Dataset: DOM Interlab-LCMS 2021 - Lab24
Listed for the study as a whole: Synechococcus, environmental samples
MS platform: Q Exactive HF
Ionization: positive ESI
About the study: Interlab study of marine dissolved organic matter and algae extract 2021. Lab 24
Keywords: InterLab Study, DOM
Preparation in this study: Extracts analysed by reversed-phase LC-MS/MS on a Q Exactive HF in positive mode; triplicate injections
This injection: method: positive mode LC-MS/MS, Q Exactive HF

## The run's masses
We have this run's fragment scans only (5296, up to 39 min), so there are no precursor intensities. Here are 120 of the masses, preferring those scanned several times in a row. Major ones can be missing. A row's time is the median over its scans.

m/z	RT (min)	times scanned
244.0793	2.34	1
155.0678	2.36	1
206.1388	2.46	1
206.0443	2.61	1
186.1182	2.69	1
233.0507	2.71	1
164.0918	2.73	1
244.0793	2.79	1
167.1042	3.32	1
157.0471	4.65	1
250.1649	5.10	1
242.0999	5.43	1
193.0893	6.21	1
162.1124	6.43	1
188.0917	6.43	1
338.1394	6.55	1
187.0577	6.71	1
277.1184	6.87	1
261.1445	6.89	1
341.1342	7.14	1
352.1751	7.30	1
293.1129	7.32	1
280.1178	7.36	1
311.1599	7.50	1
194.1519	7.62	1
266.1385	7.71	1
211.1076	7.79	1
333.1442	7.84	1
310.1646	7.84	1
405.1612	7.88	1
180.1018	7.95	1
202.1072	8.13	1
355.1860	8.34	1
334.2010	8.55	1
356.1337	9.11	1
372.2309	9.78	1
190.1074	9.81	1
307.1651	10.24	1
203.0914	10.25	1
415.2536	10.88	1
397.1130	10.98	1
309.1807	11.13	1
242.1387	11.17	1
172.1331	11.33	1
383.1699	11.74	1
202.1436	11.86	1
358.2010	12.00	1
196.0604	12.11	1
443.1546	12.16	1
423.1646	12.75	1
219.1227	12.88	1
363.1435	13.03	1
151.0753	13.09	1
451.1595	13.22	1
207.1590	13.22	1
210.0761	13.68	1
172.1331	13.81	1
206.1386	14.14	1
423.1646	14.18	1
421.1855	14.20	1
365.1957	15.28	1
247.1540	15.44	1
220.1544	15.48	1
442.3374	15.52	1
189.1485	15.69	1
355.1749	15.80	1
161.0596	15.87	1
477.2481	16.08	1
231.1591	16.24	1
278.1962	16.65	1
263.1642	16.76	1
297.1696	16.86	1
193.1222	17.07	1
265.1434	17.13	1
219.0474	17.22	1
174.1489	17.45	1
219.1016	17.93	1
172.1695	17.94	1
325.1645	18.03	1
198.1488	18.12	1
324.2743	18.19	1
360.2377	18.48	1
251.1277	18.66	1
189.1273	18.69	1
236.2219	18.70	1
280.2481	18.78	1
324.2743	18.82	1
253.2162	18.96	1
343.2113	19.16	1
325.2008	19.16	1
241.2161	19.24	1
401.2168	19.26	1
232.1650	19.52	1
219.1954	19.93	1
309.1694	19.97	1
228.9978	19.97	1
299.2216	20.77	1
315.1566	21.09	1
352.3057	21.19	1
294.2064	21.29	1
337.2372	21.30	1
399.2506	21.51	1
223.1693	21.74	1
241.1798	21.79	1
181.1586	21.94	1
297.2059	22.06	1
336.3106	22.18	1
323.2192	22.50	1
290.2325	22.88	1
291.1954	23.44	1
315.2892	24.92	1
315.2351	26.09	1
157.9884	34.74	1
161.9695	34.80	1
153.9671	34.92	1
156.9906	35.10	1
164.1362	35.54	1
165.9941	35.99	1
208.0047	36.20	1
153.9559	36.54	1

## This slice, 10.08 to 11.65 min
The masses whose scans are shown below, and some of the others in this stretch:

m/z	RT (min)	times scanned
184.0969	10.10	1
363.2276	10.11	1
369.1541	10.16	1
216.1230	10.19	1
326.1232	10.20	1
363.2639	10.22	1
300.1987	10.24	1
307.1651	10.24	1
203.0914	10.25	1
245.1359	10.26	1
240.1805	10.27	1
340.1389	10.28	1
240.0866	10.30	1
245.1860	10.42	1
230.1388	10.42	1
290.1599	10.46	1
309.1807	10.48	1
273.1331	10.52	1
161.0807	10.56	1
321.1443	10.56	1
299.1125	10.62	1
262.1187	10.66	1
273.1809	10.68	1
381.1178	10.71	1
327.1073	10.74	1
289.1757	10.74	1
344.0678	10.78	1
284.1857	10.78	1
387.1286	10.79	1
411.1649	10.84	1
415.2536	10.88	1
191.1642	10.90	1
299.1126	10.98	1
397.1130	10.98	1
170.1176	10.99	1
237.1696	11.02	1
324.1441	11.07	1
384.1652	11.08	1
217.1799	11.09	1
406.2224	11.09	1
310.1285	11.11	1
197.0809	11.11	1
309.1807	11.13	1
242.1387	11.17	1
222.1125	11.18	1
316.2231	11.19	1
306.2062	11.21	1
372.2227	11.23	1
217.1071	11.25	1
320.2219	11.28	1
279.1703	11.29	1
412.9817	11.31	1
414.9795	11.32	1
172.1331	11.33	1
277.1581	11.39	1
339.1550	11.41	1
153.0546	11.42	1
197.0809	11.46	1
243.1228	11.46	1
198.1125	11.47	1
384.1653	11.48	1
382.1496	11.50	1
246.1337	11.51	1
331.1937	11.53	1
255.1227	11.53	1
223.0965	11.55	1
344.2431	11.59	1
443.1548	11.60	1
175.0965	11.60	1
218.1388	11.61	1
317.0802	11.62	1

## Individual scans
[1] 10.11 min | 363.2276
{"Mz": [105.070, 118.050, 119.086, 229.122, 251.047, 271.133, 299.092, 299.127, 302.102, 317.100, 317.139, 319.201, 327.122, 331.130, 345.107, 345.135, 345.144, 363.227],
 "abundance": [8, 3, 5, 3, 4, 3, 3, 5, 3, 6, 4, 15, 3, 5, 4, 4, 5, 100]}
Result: Reads as calcium adduct ion (CaC14H35N4O4+). Confidence 0.65.

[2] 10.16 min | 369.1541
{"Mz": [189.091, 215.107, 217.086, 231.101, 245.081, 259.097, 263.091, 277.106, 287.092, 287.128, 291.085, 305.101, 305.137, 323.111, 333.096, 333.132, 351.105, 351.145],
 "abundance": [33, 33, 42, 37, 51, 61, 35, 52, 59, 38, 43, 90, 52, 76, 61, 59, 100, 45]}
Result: Likely formula C18H24O8 ([M+H]+, ion C18H25O8+). Confidence 0.94.
Peak assignments:
  305.101 C16H17O6+
  287.128 C17H19O4+
  287.092 C16H15O5+
  263.091 C14H15O5+ (loss of C4H10O3)
  259.097 C15H15O4+
  231.101 C14H15O3+ (loss of C4H10O5)
  217.086 C13H13O3+ (loss of C5H12O5)
  215.107 C14H15O2+ (loss of C4H10O6)
  189.091 C12H13O2+ (loss of C6H12O6)

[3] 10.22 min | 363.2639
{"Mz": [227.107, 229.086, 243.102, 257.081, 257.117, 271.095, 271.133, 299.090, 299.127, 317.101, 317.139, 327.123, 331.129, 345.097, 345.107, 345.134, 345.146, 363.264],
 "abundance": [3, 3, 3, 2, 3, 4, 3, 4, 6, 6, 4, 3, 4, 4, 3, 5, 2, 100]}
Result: Reads as calcium adduct ion (CaC15H39N4O3+). Confidence 0.68.

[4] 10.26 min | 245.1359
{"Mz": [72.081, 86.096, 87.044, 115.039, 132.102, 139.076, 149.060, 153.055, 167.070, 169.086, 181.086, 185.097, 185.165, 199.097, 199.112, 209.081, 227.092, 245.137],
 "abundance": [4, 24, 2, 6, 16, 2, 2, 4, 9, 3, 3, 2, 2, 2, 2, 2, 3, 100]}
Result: Fragments with one fitting formula: 169.086 C9H13O3+, 86.096 C5H12N+, 72.081 C4H10N+.

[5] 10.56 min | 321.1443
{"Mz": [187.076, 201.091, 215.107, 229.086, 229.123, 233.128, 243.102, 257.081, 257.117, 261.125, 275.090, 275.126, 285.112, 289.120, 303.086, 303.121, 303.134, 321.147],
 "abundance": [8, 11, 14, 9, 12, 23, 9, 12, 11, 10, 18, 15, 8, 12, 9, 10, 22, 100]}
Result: Losses from the precursor: H2O to 303.134, CH4O to 289.120.

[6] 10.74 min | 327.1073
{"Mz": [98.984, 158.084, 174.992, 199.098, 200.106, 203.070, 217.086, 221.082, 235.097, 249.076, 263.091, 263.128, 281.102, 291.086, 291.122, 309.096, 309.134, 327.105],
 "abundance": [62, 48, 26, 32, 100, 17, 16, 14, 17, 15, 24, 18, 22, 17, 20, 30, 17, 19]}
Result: Losses from the precursor: H2O to 309.096, 2 H2O to 291.086, CH2O2 to 281.102, CH2O2 + H2O to 263.091.

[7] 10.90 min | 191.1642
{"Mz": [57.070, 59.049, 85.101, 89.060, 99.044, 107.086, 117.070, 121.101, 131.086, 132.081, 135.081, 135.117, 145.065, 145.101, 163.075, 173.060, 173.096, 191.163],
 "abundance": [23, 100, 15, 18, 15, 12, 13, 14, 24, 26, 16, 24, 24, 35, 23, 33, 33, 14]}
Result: Likely formula C10H22O3 ([M+H]+, ion C10H23O3+).

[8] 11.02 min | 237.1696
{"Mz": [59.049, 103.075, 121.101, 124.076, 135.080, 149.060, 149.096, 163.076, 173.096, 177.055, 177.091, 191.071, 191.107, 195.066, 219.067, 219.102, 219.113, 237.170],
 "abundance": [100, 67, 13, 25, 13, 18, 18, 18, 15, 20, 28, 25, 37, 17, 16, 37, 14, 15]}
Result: Likely formula C11H24O5 ([M+H]+, ion C11H25O5+).

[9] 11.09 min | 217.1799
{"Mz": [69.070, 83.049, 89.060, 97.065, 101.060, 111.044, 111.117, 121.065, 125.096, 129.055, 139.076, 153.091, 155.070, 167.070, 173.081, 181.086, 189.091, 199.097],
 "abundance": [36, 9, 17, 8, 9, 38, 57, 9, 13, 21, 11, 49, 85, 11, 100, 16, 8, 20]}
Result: Likely formula C12H24O3 ([M+H]+, ion C12H25O3+). Some main peaks are unassigned, so the spectrum may be mixed.

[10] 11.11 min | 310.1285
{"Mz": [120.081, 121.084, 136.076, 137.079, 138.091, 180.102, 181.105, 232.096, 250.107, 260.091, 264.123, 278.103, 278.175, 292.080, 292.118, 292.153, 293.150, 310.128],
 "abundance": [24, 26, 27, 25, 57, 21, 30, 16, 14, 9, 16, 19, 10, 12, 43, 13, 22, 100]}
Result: Likely formula C15H19NO6 ([M+H]+, ion C15H20NO6+). Confidence 0.82.
Peak assignments:
  310.128 C15H20NO6+ (precursor)
  292.118 C15H18NO5+ (loss of H2O)
  278.103 C14H16NO5+ (loss of CH4O)
  264.123 C14H18NO4+ (loss of CH2O2)
  250.107 C13H16NO4+ (loss of C2H4O2)
  232.096 C13H14NO3+ (loss of C2H6O3)
  180.102 C10H14NO2+ (loss of C5H6O4)
  138.091 C8H12NO+ (loss of C7H8O5)
  136.076 C8H10NO+ (loss of C7H10O5)
  120.081 C8H10N+ (loss of C7H10O6)

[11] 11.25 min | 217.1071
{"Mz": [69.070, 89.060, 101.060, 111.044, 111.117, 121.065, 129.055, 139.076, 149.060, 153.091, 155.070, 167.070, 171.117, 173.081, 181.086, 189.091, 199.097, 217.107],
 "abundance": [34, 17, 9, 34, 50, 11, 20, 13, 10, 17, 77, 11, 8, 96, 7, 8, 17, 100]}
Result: The ion is C10H17O5+. A better scan would help confirm this. Confidence 0.94.
Peak assignments:
  217.107 C10H17O5+ (precursor)
  199.097 C10H15O4+ (loss of H2O)
  181.086 C10H13O3+ (loss of 2 H2O)
  173.081 C8H13O4+ (loss of C2H4O)
  167.070 C9H11O3+
  155.070 C8H11O3+ (loss of C2H6O2)
  153.091 C9H13O2+ (loss of CH2O2 + H2O)
  149.060 C9H9O2+
  139.076 C8H11O2+ (loss of C2H6O3)
  129.055 C6H9O3+ (loss of C4H8O2)
  121.065 C8H9O+
  111.117 C8H15+ (loss of C2H2O5)
  111.044 C6H7O2+ (loss of C4H10O3)
  101.060 C5H9O2+ (loss of C5H8O3)
  89.060 C4H9O2+ (loss of C6H8O3)
  69.070 C5H9+ (loss of C5H8O5)

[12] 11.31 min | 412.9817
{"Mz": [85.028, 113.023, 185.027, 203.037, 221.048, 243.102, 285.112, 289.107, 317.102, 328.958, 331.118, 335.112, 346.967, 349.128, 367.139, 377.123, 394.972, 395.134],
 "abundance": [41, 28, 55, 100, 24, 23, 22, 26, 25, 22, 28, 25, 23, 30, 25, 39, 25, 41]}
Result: Losses from the precursor: H2O to 394.972. Fragments with one fitting formula: 113.023 C5H5O3+, 85.028 C4H5O2+.

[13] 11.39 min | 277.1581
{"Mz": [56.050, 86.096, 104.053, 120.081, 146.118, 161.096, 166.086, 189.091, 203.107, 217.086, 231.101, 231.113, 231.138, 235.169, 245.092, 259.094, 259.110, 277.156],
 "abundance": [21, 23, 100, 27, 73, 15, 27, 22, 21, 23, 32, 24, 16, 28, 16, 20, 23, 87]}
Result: Fragments with one fitting formula: 146.118 C7H16NO2+, 86.096 C5H12N+, 56.050 C3H6N+.

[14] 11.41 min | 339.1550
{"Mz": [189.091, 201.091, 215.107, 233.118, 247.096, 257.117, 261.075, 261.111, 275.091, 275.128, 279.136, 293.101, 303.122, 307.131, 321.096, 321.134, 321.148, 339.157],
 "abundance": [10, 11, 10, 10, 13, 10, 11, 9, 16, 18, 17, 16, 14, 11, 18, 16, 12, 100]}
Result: Tentative composition C16H23N2O6+. This spectrum alone may not be enough to confirm it. Confidence 0.71.
Structure candidates for C16H22N2O6 [M+H]+, most likely first:
  COC(=O)C(N)CCC(=O)NC(Cc1ccc(O)cc1)C(=O)OC (0.17)
  none of these (0.83)
Peak assignments:
  339.157 C16H23N2O6+ (precursor)
  293.101 C15H17O6+ (loss of CH6N2)
  275.091 C15H15O5+
  261.075 C14H13O5+
  247.096 C14H15O4+ (loss of C2H8N2O2)
  233.118 C14H17O3+ (loss of C2H6N2O3)
  215.107 C14H15O2+ (loss of C2H8N2O4)
  201.091 C13H13O2+ (loss of C3H10N2O4)
  189.091 C12H13O2+ (loss of C4H10N2O4)

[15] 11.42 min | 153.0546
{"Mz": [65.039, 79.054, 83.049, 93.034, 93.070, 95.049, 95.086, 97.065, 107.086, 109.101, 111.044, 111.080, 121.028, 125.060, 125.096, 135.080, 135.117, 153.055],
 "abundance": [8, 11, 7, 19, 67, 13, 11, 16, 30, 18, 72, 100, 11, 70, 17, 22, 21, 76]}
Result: The ion is C8H9O3+. Confidence 1.00.
Peak assignments:
  153.055 C8H9O3+ (precursor)
  125.060 C7H9O2+ (loss of CO)
  121.028 C7H5O2+ (loss of CH4O)
  111.044 C6H7O2+ (loss of C2H2O)
  97.065 C6H9O+ (loss of C2O2)
  95.049 C6H7O+ (loss of C2H2O2)
  93.034 C6H5O+ (loss of C2H4O2)
  83.049 C5H7O+ (loss of C3H2O2)
  79.054 C6H7+ (loss of C2H2O3)
  65.039 C5H5+ (loss of C3H4O3)

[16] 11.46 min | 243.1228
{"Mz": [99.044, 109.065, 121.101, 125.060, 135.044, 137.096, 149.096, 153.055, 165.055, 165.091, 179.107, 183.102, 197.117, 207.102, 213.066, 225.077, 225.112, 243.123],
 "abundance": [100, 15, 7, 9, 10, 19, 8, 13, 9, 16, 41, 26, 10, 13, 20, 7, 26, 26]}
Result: Likely formula C12H18O5 ([M+H]+, ion C12H19O5+). Confidence 0.93.
Peak assignments:
  243.123 C12H19O5+ (precursor)
  225.112 C12H17O4+ (loss of H2O)
  207.102 C12H15O3+ (loss of 2 H2O)
  197.117 C11H17O3+ (loss of CH2O2)
  183.102 C10H15O3+ (loss of C2H4O2)
  179.107 C11H15O2+ (loss of CH2O2 + H2O)
  165.091 C10H13O2+ (loss of C2H6O3)
  165.055 C9H9O3+
  153.055 C8H9O3+ (loss of C4H10O2)
  149.096 C10H13O+ (loss of C2H6O4)
  137.096 C9H13O+ (loss of C3H6O4)
  125.060 C7H9O2+ (loss of C5H10O3)
  121.101 C9H13+ (loss of C3H6O5)
  109.065 C7H9O+ (loss of C5H10O4)
  99.044 C5H7O2+ (loss of C7H12O3)

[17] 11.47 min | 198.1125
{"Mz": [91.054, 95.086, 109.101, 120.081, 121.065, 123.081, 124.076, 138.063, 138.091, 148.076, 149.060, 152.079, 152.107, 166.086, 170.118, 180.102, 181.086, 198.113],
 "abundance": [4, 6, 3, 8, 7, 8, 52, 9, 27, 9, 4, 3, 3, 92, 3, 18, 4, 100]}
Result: The ion is C10H16NO3+. Confidence 1.00.
Peak assignments:
  198.113 C10H16NO3+ (precursor)
  180.102 C10H14NO2+ (loss of H2O)
  166.086 C9H12NO2+ (loss of CH4O)
  149.060 C9H9O2+
  148.076 C9H10NO+
  138.091 C8H12NO+ (loss of C2H4O2)
  124.076 C7H10NO+ (loss of C3H6O2)
  123.081 C8H11O+ (loss of C2H5NO2)
  121.065 C8H9O+ (loss of C2H7NO2)
  120.081 C8H10N+ (loss of C2H6O3)
  95.086 C7H11+ (loss of C3H5NO3)
  91.054 C7H7+ (loss of C3H9NO3)

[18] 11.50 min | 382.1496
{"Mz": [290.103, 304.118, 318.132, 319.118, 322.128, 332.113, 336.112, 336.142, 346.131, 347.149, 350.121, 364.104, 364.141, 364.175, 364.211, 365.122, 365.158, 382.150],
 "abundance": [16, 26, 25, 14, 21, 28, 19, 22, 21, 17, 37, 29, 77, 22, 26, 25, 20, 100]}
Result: The ion is C18H24NO8+.

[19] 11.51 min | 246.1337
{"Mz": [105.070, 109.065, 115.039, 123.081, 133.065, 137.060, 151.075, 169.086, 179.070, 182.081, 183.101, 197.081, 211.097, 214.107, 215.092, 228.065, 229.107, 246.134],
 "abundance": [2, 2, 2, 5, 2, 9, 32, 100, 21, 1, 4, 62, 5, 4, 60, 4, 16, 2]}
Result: Likely formula C11H16O5 ([M+NH4]+, ion C11H20NO5+). Confidence 0.99.
Peak assignments:
  246.134 C11H20NO5+ (precursor)
  229.107 C11H17O5+ (loss of NH3)
  215.092 C10H15O5+ (loss of CH5N)
  214.107 C10H16NO4+ (loss of CH4O)
  211.097 C11H15O4+ (loss of H2O + NH3)
  197.081 C10H13O4+
  179.070 C10H11O3+
  169.086 C9H13O3+ (loss of C2H7NO2)
  151.075 C9H11O2+
  137.060 C8H9O2+
  123.081 C8H11O+ (loss of C3H9NO4)

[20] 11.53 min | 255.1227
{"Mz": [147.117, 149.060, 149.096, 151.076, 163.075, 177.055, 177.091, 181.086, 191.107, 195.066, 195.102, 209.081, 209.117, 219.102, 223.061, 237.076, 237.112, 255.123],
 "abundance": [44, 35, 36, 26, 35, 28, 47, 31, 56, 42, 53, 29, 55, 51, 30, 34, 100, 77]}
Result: Likely formula C13H18O5 ([M+H]+, ion C13H19O5+). Confidence 0.76.
Peak assignments:
  255.123 C13H19O5+ (precursor)
  237.112 C13H17O4+ (loss of H2O)
  219.102 C13H15O3+ (loss of 2 H2O)
  209.117 C12H17O3+ (loss of CH2O2)
  209.081 C11H13O4+ (loss of C2H6O)
  195.102 C11H15O3+ (loss of C2H4O2)
  195.066 C10H11O4+ (loss of C3H8O)
  191.107 C12H15O2+ (loss of CH2O2 + H2O)
  181.086 C10H13O3+ (loss of C3H6O2)
  177.091 C11H13O2+ (loss of C2H6O3)
  177.055 C10H9O3+
  163.075 C10H11O2+ (loss of C3H8O3)
  151.076 C9H11O2+ (loss of C4H8O3)
  149.096 C10H13O+ (loss of C3H6O4)
  149.060 C9H9O2+ (loss of C4H10O3)
  147.117 C11H15+ (loss of C2H4O5)

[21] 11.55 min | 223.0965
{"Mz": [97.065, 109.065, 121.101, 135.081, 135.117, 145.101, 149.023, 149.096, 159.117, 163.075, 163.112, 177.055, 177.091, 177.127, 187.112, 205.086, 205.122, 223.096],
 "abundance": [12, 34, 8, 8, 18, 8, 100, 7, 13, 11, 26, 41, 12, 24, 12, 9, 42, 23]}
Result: [M+H]+ of C12H14O4; a weak lead is Diethyl phthalate, CCOC(=O)c1ccccc1C(=O)OCC or something close to it. Confidence 0.60.
Structure candidates for C12H14O4 [M+H]+, most likely first:
  Diethyl phthalate, CCOC(=O)c1ccccc1C(=O)OCC (0.23)
  none of these (0.77)
Peak assignments:
  223.096 C12H15O4+ (precursor)
  205.086 C12H13O3+ (loss of H2O)
  177.091 C11H13O2+ (loss of CH2O2)
  177.055 C10H9O3+ (loss of C2H6O)
  163.075 C10H11O2+ (loss of C2H4O2)
  149.096 C10H13O+ (loss of C2H2O3)
  149.023 C8H5O3+ (loss of C4H10O)
  145.101 C11H13+ (loss of CH2O4)
  135.117 C10H15+ (loss of C2O4)
  135.081 C9H11O+ (loss of C3H4O3)
  121.101 C9H13+ (loss of C3H2O4)
  109.065 C7H9O+ (loss of C5H6O3)
  97.065 C6H9O+ (loss of C6H6O3)

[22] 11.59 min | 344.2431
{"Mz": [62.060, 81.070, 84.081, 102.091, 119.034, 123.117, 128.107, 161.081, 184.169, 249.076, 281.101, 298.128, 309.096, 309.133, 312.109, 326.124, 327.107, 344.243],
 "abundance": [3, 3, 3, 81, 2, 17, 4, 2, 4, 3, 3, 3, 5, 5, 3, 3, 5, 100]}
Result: Likely formula C18H33NO5 ([M+H]+, ion C18H34NO5+). Confidence 0.93. Likely class: Fatty Acyls.
Structure candidates for C18H33NO5 [M+H]+, most likely first:
  CCCOC(=O)CCC(=O)OC1CC(C)(C)N(CCO)C(C)(C)C1 (in silico) (0.07)
  CC(C)OC(=O)CCC(=O)OC1CC(C)(C)N(CCO)C(C)(C)C1 (in silico) (0.04)
  none of these (0.89)
Peak assignments:
  344.243 C18H34NO5+ (precursor)
  184.169 C11H22NO+ (loss of C7H12O4)
  128.107 C7H14NO+
  123.117 C9H15+
  102.091 C5H12NO+

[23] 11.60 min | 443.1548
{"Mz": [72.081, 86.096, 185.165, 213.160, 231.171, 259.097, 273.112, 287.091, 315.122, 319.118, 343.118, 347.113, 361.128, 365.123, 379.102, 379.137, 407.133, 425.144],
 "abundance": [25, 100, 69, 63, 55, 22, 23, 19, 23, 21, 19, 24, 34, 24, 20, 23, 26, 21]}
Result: Losses from the precursor: H2O to 425.144, 2 H2O to 407.133. Fragments with one fitting formula: 86.096 C5H12N+, 72.081 C4H10N+.

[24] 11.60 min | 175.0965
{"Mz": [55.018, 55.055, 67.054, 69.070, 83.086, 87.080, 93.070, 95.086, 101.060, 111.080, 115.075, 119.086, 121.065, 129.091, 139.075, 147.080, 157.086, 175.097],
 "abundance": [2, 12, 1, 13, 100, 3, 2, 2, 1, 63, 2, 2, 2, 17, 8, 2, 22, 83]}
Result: Likely formula C8H14O4 ([M+H]+, ion C8H15O4+). Confidence 1.00. Likely class: Fatty Acyls.
Structure candidates for C8H14O4 [M+H]+, most likely first:
  Suberic acid, O=C(O)CCCCCCC(=O)O (0.28)
  none of these (0.72)
Peak assignments:
  175.097 C8H15O4+ (precursor)
  157.086 C8H13O3+ (loss of H2O)
  139.075 C8H11O2+ (loss of 2 H2O)
  129.091 C7H13O2+ (loss of CH2O2)
  111.080 C7H11O+ (loss of CH2O2 + H2O)
  83.086 C6H11+ (loss of C2H4O4)
  69.070 C5H9+ (loss of C3H6O4)
  55.055 C4H7+ (loss of C4H8O4)

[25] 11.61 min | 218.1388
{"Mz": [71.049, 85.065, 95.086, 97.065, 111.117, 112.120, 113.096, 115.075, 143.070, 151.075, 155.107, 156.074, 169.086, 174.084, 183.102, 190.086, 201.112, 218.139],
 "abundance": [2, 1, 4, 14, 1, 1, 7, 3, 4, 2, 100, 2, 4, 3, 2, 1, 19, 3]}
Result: The ion is C10H20NO4+. Confidence 1.00.
Peak assignments:
  218.139 C10H20NO4+ (precursor)
  201.112 C10H17O4+ (loss of NH3)
  155.107 C9H15O2+ (loss of CH5NO2)
  113.096 C7H13O+ (loss of C3H7NO3)
  97.065 C6H9O+ (loss of C4H11NO3)
  95.086 C7H11+ (loss of C3H9NO4)

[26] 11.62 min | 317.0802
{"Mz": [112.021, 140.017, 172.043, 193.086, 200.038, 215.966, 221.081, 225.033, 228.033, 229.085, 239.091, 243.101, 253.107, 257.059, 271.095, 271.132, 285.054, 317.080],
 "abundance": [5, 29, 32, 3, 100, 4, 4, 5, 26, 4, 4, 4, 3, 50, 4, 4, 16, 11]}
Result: Likely formula C12H16N2O6S ([M+H]+, ion C12H17N2O6S+). Confidence 0.95. Likely class: Carboxylic acids and derivatives.
Structure candidates for C12H16N2O6S [M+H]+, most likely first:
  COC(=O)CNC(=O)C1CSC2(C(=O)OC)CCC(=O)N12 (in silico) (0.11)
  none of these (0.89)
Peak assignments:
  317.080 C12H17N2O6S+ (precursor)
  285.054 C11H13N2O5S+ (loss of CH4O)
  257.059 C10H13N2O4S+ (loss of C2H4O2)
  228.033 C9H10NO4S+ (loss of C3H7NO2)
  225.033 C9H9N2O3S+ (loss of C3H8O3)
  200.038 C8H10NO3S+ (loss of C4H7NO3)
  172.043 C7H10NO2S+ (loss of C5H7NO4)
  140.017 C6H6NOS+ (loss of C6H11NO5)
  112.021 C5H6NS+

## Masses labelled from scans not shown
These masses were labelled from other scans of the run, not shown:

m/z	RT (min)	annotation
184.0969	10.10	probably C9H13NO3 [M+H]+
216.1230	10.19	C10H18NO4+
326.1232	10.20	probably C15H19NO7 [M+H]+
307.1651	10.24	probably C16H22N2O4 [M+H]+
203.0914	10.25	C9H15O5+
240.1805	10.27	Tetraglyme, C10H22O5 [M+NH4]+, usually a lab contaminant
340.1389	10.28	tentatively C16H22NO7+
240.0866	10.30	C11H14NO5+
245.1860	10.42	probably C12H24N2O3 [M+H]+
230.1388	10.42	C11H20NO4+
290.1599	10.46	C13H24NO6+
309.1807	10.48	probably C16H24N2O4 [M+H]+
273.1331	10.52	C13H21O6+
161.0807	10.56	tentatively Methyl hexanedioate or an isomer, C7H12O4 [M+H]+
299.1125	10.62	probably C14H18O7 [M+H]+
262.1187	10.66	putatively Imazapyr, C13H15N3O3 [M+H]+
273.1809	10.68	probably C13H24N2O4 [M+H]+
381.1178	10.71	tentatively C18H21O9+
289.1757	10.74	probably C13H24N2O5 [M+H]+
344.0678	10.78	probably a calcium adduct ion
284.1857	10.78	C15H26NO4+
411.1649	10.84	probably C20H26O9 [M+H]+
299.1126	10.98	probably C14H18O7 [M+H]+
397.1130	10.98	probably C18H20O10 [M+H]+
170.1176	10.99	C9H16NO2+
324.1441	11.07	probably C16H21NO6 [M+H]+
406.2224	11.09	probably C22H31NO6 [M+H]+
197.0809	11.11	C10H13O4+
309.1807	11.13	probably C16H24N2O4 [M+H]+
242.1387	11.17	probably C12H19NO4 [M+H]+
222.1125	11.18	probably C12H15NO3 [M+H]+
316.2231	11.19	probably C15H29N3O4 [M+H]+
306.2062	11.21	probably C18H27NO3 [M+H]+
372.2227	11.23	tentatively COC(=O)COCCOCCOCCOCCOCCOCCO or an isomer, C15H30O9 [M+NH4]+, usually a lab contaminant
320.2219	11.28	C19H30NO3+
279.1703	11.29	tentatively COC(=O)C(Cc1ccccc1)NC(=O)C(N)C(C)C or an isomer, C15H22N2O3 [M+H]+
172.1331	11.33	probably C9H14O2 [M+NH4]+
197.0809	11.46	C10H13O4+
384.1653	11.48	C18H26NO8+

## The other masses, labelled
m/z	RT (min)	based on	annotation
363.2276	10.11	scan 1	probably a calcium adduct ion
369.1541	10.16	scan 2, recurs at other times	probably C18H24O8 [M+H]+ (perhaps background, or a peak's tail)
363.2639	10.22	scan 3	probably a calcium adduct ion
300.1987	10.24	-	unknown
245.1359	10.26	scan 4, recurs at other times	unknown (perhaps background, or a peak's tail)
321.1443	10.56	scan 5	unknown
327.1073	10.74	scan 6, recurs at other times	unknown (perhaps background, or a peak's tail)
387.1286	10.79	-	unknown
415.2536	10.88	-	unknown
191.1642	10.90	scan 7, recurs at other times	probably C10H22O3 [M+H]+ (perhaps background, or a peak's tail)
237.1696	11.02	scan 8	probably C11H24O5 [M+H]+
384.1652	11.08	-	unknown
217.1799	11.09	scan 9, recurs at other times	probably C12H24O3 [M+H]+ (the spectrum may be mixed) (perhaps background, or a peak's tail)
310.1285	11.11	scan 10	probably C15H19NO6 [M+H]+
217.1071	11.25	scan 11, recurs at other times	probably C10H17O5+ (perhaps background, or a peak's tail)
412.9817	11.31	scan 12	unknown
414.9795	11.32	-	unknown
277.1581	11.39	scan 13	unknown
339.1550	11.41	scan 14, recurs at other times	tentatively C16H23N2O6+ (perhaps background, or a peak's tail)
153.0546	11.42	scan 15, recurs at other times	C8H9O3+ (perhaps background, or a peak's tail)
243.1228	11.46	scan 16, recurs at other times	probably C12H18O5 [M+H]+ (perhaps background, or a peak's tail)
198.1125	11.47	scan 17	C10H16NO3+
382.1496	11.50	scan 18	probably C18H24NO8+
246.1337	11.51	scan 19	probably C11H16O5 [M+NH4]+
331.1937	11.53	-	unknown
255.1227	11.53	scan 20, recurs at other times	probably C13H18O5 [M+H]+ (perhaps background, or a peak's tail)
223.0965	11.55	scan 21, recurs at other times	tentatively Diethyl phthalate or an isomer, C12H14O4 [M+H]+, usually a lab contaminant (perhaps background, or a peak's tail)
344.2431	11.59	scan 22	probably C18H33NO5 [M+H]+
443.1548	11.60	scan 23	unknown
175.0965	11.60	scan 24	probably C8H14O4 [M+H]+
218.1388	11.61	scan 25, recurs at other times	C10H20NO4+ (perhaps background, or a peak's tail)
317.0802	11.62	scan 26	probably C12H16N2O6S [M+H]+